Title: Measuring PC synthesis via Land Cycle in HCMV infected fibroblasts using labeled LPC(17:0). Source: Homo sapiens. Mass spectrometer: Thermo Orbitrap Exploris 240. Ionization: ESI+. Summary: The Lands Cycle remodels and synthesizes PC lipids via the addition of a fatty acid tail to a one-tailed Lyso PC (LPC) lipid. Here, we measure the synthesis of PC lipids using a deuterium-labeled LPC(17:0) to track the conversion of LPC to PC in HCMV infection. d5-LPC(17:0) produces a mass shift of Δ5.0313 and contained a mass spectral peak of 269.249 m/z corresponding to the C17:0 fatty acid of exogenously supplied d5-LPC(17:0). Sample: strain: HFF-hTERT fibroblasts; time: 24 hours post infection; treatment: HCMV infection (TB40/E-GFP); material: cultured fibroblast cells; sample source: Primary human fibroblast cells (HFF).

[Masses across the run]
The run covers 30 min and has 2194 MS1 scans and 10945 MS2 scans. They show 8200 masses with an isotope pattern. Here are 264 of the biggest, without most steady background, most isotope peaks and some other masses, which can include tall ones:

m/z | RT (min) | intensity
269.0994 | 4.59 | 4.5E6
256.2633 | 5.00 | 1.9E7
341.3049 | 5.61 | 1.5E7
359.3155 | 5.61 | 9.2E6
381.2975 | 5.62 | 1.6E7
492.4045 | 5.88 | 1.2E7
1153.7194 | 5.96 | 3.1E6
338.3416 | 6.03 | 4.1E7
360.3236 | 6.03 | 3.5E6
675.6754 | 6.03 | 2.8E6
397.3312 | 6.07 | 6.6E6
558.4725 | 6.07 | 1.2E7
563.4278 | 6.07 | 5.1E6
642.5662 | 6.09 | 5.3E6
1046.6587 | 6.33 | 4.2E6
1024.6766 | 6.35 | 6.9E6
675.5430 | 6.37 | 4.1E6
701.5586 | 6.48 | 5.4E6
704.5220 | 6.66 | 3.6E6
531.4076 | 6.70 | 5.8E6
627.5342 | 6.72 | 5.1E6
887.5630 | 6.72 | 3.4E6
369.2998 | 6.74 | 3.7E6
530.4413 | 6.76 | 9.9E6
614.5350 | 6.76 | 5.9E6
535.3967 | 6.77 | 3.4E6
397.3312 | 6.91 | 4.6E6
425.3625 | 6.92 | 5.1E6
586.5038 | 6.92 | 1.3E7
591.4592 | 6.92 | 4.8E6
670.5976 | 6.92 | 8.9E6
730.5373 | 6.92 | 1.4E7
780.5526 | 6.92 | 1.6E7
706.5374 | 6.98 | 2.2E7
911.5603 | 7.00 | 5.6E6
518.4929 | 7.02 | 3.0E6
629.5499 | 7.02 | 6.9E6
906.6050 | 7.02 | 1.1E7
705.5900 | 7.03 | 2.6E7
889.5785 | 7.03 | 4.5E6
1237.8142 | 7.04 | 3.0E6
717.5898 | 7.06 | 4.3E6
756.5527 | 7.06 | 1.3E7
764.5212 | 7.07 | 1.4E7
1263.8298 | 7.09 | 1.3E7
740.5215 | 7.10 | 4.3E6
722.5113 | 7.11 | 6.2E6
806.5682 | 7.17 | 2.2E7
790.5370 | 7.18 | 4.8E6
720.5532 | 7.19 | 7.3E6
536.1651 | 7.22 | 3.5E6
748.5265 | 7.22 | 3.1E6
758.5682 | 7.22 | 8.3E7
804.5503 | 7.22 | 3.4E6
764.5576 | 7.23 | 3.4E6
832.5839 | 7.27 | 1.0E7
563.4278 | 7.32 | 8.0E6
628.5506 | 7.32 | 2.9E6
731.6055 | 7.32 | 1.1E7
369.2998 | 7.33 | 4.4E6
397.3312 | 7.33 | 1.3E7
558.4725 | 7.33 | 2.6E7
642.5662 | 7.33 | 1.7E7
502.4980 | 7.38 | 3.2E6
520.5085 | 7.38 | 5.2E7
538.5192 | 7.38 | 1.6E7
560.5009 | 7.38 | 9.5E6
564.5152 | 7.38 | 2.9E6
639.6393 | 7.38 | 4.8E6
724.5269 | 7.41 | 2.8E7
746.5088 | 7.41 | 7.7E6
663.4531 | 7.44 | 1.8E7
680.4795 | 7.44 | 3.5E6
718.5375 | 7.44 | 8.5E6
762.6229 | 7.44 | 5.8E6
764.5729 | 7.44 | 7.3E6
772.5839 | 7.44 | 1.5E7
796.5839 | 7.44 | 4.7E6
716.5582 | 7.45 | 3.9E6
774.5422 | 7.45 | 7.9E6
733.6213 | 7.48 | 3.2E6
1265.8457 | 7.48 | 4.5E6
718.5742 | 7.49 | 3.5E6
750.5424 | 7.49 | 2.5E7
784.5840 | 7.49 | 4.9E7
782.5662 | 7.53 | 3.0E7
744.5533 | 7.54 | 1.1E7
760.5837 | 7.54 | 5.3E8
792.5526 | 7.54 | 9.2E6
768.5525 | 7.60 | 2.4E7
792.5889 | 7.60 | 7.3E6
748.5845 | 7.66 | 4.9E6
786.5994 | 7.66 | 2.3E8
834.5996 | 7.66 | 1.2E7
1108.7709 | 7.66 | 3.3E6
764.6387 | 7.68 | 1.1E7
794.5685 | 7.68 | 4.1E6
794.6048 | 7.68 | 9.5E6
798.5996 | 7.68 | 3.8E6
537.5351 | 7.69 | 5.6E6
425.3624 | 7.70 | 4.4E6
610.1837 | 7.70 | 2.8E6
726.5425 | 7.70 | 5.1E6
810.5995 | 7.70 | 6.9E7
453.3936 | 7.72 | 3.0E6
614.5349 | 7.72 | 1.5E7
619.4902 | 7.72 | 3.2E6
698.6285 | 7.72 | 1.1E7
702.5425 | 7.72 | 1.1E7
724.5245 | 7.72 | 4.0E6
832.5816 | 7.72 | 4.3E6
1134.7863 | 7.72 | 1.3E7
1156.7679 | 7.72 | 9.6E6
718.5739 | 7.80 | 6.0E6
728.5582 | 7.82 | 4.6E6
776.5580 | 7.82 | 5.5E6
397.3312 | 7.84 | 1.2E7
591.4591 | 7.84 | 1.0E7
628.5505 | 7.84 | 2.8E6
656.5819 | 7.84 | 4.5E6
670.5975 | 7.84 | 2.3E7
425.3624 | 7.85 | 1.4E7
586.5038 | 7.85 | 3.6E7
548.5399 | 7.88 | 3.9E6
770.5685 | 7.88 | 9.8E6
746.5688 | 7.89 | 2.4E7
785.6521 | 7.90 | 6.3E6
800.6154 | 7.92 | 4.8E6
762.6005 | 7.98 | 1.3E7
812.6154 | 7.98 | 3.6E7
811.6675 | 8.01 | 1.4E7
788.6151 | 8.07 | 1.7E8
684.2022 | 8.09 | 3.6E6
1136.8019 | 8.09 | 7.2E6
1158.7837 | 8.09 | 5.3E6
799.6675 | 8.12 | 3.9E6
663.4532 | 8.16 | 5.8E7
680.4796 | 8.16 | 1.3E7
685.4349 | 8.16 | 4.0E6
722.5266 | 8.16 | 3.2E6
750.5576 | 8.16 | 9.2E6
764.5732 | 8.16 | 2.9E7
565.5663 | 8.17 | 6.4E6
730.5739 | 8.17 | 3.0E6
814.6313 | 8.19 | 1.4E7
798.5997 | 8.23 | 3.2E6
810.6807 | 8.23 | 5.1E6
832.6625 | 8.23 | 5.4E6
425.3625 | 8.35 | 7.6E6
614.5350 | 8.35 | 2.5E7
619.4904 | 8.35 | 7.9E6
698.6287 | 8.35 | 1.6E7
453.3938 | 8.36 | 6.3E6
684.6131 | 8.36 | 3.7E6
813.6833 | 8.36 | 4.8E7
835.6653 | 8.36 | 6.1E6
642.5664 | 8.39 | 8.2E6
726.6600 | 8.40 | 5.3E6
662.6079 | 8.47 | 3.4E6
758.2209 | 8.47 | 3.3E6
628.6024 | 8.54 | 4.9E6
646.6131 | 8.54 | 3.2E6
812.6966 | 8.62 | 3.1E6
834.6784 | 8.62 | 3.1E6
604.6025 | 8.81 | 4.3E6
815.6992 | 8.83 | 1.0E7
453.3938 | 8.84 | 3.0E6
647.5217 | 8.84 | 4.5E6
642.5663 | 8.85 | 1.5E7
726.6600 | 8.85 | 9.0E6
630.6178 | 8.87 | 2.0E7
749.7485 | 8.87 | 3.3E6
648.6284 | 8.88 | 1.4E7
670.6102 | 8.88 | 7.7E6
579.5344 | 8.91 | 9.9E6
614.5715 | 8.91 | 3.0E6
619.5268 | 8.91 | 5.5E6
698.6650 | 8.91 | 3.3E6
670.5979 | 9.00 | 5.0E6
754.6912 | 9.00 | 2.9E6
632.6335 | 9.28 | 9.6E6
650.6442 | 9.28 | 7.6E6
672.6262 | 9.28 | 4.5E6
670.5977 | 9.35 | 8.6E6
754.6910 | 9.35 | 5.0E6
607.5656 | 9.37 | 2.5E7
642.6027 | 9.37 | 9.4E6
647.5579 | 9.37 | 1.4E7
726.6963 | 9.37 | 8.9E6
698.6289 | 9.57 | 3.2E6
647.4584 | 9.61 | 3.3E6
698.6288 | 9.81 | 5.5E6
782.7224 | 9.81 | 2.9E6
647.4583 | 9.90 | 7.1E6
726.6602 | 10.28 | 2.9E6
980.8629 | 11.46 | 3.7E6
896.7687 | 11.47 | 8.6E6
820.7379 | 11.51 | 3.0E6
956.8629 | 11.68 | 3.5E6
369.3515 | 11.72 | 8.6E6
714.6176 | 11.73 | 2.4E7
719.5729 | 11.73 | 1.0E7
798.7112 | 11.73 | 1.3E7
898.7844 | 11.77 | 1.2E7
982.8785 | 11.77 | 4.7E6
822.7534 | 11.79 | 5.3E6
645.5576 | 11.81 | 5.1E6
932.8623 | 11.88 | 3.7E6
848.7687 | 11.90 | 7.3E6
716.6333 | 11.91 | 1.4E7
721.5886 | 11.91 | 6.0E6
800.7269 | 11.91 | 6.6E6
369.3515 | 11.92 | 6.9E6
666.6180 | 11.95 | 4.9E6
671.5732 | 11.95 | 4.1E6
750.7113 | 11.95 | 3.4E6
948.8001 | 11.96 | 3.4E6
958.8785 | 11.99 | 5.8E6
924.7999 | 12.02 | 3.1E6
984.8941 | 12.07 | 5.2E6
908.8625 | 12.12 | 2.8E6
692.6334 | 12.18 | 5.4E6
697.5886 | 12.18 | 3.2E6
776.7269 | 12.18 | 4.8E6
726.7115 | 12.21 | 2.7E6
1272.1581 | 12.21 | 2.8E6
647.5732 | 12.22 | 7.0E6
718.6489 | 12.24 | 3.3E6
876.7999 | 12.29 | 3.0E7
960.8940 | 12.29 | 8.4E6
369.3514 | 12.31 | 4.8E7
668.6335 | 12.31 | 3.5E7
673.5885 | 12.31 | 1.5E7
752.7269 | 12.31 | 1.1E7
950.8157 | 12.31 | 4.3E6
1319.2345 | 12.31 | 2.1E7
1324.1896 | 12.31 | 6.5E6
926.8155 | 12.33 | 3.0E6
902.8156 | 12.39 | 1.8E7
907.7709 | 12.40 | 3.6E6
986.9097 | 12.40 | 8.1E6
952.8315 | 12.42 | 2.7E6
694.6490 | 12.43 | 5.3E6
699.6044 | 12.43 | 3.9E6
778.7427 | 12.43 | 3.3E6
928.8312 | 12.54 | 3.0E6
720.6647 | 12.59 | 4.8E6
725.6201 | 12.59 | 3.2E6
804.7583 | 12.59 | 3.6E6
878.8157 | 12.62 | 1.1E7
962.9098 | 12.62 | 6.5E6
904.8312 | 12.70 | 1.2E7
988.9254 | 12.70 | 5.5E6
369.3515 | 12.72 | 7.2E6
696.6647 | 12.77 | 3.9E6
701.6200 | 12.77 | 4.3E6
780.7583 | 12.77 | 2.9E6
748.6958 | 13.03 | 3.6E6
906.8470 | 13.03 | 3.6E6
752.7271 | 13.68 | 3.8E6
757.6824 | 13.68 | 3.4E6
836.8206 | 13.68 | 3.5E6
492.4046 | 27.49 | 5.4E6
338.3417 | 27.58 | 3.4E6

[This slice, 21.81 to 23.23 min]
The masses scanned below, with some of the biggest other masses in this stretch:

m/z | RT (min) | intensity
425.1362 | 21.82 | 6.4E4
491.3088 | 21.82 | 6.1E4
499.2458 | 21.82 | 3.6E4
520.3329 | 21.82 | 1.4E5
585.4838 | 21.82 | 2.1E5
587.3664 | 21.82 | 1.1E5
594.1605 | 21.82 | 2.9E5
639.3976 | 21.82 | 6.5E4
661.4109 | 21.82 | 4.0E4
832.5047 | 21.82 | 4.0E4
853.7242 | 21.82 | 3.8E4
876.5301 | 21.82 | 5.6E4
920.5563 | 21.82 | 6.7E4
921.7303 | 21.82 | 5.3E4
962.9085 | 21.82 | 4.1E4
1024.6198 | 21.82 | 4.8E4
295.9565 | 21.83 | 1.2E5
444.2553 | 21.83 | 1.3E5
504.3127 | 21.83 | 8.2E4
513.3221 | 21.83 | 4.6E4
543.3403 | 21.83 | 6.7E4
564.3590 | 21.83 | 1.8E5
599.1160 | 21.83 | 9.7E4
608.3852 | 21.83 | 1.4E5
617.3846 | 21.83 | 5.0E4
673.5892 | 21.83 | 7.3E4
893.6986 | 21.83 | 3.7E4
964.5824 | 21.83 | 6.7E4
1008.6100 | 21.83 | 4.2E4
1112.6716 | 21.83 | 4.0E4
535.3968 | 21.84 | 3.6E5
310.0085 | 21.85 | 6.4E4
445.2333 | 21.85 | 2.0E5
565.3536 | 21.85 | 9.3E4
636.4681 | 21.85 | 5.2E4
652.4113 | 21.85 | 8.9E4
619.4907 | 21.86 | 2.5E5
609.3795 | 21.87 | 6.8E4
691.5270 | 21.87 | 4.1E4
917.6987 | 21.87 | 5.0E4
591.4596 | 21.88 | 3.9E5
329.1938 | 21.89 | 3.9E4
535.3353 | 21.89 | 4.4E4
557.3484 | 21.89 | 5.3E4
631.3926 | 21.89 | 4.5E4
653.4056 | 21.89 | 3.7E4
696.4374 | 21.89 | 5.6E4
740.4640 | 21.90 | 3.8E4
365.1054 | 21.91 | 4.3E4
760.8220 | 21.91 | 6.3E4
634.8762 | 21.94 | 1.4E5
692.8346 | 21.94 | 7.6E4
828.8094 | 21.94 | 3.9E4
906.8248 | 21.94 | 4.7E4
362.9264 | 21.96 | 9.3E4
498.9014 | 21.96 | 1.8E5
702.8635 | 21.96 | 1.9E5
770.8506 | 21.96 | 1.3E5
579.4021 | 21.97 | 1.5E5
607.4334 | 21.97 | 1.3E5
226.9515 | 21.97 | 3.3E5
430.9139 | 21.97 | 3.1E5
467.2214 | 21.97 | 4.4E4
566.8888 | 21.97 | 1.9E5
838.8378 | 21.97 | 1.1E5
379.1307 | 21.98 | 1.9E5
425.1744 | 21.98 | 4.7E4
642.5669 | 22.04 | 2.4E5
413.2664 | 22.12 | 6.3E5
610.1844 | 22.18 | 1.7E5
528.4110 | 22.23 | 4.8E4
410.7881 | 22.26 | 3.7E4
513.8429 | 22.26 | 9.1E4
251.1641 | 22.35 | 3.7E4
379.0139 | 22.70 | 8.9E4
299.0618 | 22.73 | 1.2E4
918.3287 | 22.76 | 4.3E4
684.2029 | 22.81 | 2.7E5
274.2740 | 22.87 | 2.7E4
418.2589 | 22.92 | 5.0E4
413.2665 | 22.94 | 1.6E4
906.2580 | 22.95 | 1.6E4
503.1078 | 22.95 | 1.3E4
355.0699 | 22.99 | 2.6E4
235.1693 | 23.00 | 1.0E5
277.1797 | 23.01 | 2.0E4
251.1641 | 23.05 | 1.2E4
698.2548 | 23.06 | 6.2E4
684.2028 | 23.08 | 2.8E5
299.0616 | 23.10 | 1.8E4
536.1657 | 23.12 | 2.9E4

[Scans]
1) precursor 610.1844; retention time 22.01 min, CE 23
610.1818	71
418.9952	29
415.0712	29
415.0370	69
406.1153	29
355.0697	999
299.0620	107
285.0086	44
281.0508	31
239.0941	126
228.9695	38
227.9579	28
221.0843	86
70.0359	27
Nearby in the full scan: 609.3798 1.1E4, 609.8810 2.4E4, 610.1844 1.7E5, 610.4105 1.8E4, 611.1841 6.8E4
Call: Likely siloxane background ion. Estimated probability 0.95.

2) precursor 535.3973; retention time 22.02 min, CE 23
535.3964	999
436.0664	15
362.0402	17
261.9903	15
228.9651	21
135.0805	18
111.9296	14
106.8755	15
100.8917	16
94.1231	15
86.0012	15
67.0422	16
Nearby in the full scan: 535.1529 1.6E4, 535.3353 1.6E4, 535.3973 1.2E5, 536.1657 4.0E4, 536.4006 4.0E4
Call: Best ion formula, uncertain: C30H56NaO6+. This ion alone may not settle the call.

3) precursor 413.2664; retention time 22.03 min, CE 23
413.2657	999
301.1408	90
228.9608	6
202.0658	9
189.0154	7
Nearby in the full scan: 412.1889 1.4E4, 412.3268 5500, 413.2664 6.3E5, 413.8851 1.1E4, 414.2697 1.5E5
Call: Best ion formula, uncertain: C24H38NaO4+. Estimated probability 0.54.

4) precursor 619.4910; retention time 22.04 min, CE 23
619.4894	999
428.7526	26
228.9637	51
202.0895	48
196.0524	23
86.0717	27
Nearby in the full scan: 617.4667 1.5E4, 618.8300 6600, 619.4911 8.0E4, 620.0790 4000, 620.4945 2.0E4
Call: Ion formula C36H68NaO6+; adduct and structure open. This ion alone may not settle the call.

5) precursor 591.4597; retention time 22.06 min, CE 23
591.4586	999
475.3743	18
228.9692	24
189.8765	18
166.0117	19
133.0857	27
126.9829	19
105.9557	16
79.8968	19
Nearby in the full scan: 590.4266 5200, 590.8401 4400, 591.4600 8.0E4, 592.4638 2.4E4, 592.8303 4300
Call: Ion formula C34H64NaO6+; adduct and structure open. This ion alone may not settle the call.

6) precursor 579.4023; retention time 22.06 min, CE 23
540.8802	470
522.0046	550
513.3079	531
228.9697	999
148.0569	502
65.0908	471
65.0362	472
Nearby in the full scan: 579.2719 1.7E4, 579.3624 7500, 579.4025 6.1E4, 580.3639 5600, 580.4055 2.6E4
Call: Best ion formula, uncertain: C32H60KO6+. This ion alone may not settle the call.

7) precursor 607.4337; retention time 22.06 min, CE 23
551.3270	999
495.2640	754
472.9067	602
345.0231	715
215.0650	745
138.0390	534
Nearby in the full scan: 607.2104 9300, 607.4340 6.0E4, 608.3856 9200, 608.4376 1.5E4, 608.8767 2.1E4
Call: Ion formula C34H64KO6+; adduct and structure open. This ion alone may not settle the call. Some main peaks are unassigned, so the spectrum may be mixed.

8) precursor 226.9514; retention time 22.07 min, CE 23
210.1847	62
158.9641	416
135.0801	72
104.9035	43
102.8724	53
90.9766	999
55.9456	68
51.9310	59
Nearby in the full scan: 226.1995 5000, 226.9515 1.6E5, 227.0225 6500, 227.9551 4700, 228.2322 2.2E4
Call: Likely salt cluster ion. Estimated probability 0.97.

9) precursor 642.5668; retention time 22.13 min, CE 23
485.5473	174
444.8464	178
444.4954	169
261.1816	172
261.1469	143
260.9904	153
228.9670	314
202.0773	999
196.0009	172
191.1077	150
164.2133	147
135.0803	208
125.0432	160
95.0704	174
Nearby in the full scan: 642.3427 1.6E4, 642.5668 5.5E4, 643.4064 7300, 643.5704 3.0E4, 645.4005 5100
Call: Best ion formula, uncertain: C38H76NO6+. A better scan would help confirm this.

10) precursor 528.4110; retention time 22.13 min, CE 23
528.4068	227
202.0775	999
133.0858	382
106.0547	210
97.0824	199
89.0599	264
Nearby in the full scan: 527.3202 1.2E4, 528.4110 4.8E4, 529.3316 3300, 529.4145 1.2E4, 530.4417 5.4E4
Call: Ion formula C26H58NO9+; adduct and structure open. A better scan would help confirm this.

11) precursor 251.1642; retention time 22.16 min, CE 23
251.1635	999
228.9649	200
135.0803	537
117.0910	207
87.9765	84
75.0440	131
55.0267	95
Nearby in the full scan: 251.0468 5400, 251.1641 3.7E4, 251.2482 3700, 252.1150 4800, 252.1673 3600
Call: Ion formula C15H23O3+; adduct and structure open. Estimated probability 1.00.

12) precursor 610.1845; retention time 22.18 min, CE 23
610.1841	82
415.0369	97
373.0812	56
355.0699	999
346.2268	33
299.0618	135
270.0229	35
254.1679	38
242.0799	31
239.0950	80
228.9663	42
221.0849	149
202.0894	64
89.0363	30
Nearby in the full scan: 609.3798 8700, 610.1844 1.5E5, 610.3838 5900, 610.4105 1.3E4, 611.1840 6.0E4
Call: Likely siloxane background ion. Estimated probability 0.95.

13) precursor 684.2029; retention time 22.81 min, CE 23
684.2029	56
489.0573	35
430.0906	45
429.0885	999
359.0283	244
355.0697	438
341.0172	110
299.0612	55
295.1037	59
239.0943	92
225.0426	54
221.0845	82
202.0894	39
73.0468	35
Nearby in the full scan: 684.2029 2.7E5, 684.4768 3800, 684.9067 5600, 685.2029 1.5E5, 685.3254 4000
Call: Likely siloxane background ion. Estimated probability 0.95.

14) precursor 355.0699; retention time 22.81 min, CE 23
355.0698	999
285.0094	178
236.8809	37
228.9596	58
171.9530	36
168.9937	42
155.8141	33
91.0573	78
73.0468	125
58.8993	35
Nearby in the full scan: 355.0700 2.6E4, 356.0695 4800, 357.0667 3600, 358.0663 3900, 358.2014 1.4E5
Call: Likely siloxane background ion. Estimated probability 0.95.

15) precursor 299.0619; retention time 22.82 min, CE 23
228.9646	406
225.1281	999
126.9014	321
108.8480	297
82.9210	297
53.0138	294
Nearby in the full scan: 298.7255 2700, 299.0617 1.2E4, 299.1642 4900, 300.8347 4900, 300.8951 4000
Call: Best ion formula, uncertain: C20H12OP+. May be an in-source fragment. Some main peaks are unassigned, so the spectrum may be mixed.

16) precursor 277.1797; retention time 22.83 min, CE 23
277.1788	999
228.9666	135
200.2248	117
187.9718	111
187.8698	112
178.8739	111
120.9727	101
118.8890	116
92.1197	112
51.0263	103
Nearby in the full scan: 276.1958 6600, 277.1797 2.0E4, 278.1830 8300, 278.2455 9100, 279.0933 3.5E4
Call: Best ion formula, uncertain: C17H25O3+. A better scan would help confirm this.

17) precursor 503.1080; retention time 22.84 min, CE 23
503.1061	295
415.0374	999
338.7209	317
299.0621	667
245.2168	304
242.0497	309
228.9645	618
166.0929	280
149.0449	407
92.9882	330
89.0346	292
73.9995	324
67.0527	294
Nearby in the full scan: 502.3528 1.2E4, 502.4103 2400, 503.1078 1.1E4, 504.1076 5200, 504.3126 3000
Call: Likely siloxane background ion. A better scan would help confirm this. Estimated probability 0.93.

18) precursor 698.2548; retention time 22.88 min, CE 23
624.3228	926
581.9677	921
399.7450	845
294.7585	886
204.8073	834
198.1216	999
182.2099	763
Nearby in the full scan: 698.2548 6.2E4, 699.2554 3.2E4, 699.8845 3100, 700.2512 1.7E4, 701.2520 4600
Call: Likely siloxane background ion. A better scan would help confirm this. Estimated probability 0.93.

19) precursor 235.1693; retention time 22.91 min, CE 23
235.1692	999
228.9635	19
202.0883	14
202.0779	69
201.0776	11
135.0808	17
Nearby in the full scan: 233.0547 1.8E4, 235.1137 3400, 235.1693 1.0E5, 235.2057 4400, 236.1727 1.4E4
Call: Ion formula C15H23O2+; adduct and structure open. A better scan would help confirm this.

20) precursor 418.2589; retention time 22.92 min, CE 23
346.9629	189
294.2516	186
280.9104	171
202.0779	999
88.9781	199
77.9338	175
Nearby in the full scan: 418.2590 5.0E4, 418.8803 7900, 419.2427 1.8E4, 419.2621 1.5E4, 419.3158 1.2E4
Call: Ranked ion formulas (unconfirmed): C24H36NO5+ 0.19.

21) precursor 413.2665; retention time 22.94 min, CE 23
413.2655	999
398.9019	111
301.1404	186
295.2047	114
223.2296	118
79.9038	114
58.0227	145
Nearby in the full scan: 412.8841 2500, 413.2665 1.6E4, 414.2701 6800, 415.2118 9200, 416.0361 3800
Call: Best ion formula, uncertain: C24H38NaO4+. A better scan would help confirm this.

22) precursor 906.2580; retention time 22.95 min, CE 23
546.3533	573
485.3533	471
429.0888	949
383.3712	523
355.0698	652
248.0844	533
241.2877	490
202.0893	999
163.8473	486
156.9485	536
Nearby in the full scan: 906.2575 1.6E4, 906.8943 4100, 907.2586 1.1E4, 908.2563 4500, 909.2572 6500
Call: Likely siloxane background ion. A better scan would help confirm this. Estimated probability 0.93.

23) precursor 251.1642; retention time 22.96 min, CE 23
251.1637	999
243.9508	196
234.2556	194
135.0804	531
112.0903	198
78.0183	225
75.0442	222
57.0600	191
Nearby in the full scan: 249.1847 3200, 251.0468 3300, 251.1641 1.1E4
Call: Peaks explained: 135.0804 C9H11O+, 75.0442 C3H7O2+. Best ion formula, uncertain: C15H23O3+.

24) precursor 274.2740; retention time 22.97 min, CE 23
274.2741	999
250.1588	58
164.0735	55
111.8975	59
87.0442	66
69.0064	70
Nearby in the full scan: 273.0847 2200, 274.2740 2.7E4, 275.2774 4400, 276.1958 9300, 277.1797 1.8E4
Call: Best ion formula, uncertain: C16H36NO2+.

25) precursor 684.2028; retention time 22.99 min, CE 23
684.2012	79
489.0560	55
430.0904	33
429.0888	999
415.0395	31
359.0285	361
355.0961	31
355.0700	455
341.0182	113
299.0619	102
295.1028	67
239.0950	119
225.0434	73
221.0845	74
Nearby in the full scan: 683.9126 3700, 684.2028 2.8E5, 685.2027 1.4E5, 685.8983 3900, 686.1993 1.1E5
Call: Likely siloxane background ion. Estimated probability 0.95.

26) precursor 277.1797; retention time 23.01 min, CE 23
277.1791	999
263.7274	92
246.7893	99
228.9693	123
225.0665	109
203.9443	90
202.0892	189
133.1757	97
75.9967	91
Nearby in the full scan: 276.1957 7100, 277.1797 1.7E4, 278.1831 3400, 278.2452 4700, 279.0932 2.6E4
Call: Best ion formula, uncertain: C17H25O3+. A better scan would help confirm this.

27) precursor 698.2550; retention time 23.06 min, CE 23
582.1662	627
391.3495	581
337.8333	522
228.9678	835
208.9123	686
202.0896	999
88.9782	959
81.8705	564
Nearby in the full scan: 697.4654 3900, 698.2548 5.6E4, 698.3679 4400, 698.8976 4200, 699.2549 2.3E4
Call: Likely siloxane background ion. A better scan would help confirm this. Estimated probability 0.93.

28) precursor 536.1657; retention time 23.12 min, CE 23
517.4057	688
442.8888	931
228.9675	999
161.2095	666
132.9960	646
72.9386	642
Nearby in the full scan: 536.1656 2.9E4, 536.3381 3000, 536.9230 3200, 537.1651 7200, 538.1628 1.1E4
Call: Likely siloxane background ion. A better scan would help confirm this. Estimated probability 0.93.

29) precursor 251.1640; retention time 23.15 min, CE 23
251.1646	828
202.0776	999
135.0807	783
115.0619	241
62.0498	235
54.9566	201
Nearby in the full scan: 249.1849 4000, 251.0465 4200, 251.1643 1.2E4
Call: Best ion formula, uncertain: C15H23O3+.

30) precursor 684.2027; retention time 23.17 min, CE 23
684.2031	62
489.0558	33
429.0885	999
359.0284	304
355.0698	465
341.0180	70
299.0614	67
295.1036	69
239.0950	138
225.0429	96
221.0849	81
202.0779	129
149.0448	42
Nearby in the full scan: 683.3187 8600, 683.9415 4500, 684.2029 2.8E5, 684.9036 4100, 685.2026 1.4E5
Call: Likely siloxane background ion. Estimated probability 0.95.

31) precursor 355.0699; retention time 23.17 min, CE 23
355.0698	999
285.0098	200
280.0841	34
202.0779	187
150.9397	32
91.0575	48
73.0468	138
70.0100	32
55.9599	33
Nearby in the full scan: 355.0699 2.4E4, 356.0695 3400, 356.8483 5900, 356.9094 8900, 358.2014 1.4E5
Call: Likely siloxane background ion. Estimated probability 0.95.

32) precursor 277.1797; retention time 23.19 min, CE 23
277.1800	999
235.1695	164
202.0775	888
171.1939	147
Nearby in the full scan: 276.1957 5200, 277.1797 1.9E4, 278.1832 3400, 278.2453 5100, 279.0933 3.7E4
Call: Mass differences fit C2H2O to 235.1695. Best ion formula, uncertain: C17H25O3+. A better scan would help confirm this.

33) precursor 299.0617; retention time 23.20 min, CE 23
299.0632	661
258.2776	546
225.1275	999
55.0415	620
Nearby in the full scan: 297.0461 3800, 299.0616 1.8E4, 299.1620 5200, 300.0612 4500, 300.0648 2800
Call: Best ion formula, uncertain: C20H12OP+. May be an in-source fragment.

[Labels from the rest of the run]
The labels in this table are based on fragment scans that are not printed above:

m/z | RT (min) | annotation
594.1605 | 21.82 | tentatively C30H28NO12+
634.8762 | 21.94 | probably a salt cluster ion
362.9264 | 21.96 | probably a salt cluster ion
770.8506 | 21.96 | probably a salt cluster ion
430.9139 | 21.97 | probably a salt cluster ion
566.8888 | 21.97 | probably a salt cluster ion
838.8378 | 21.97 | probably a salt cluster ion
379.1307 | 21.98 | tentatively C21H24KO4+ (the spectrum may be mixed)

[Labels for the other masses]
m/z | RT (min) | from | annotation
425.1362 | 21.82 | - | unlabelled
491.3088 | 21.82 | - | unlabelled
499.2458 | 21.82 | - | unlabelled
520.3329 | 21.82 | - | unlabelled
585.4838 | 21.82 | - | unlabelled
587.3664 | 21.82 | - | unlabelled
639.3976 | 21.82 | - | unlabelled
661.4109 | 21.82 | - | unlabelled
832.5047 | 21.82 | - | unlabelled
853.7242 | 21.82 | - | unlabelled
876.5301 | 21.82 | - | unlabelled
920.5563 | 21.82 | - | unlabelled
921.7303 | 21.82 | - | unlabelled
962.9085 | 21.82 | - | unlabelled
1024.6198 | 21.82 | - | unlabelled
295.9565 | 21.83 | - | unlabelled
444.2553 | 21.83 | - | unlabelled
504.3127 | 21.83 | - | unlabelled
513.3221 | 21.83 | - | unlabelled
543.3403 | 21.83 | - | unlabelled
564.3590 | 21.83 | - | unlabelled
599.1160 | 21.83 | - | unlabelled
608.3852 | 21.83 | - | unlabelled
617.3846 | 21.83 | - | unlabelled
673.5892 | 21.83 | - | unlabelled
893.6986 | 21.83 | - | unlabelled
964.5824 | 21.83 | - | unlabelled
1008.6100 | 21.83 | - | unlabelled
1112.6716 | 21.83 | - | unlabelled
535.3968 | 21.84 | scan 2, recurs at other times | tentatively C30H56NaO6+ (perhaps background, or a peak's tail)
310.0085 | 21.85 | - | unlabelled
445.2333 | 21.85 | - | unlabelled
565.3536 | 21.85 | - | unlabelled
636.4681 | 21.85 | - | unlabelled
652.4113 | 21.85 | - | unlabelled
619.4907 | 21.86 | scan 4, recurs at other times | probably C36H68NaO6+ (perhaps background, or a peak's tail)
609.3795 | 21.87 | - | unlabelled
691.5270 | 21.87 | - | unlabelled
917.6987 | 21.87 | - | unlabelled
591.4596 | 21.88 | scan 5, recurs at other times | probably C34H64NaO6+ (perhaps background, or a peak's tail)
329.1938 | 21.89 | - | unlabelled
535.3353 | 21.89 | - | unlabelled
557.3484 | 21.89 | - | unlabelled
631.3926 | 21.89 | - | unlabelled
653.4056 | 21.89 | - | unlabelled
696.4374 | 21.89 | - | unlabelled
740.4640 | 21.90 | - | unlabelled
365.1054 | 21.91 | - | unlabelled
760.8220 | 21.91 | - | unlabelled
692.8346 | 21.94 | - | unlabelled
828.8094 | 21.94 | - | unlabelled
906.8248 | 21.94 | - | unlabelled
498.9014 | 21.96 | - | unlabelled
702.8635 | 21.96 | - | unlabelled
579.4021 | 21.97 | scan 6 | tentatively C32H60KO6+
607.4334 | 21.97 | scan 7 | probably C34H64KO6+ (the spectrum may be mixed)
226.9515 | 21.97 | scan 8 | probably a salt cluster ion
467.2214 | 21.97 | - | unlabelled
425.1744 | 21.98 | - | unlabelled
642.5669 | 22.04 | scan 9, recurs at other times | tentatively C38H76NO6+ (perhaps background, or a peak's tail)
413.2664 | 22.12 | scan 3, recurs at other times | tentatively C24H38NaO4+ (perhaps background, or a peak's tail)
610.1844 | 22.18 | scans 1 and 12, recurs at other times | probably a siloxane background ion (perhaps background, or a peak's tail)
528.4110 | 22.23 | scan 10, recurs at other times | probably C26H58NO9+ (perhaps background, or a peak's tail)
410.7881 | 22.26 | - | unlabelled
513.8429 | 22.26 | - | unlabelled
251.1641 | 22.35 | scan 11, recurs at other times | C15H23O3+ (perhaps background, or a peak's tail)
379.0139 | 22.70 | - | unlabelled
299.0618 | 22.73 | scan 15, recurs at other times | tentatively C20H12OP+ (the spectrum may be mixed) (perhaps background, or a peak's tail)
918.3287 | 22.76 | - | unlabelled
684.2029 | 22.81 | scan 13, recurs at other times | probably a siloxane background ion (perhaps background, or a peak's tail)
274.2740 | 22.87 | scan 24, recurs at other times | tentatively C16H36NO2+ (perhaps background, or a peak's tail)
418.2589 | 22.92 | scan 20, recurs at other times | unlabelled (perhaps background, or a peak's tail)
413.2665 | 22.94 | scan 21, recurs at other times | tentatively C24H38NaO4+ (perhaps background, or a peak's tail)
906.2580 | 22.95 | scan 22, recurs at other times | probably a siloxane background ion (perhaps background, or a peak's tail)
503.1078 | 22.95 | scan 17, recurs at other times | probably a siloxane background ion (perhaps background, or a peak's tail)
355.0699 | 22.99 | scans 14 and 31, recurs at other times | probably a siloxane background ion (perhaps background, or a peak's tail)
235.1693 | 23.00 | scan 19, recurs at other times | probably C15H23O2+ (perhaps background, or a peak's tail)
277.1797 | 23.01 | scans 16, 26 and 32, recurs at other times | tentatively C17H25O3+ (perhaps background, or a peak's tail)
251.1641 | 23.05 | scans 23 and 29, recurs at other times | tentatively C15H23O3+ (perhaps background, or a peak's tail)
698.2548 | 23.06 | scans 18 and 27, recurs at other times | probably a siloxane background ion (perhaps background, or a peak's tail)
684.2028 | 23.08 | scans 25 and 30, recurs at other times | probably a siloxane background ion (perhaps background, or a peak's tail)
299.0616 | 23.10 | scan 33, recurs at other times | tentatively C20H12OP+ (perhaps background, or a peak's tail)
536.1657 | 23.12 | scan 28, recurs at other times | probably a siloxane background ion (perhaps background, or a peak's tail)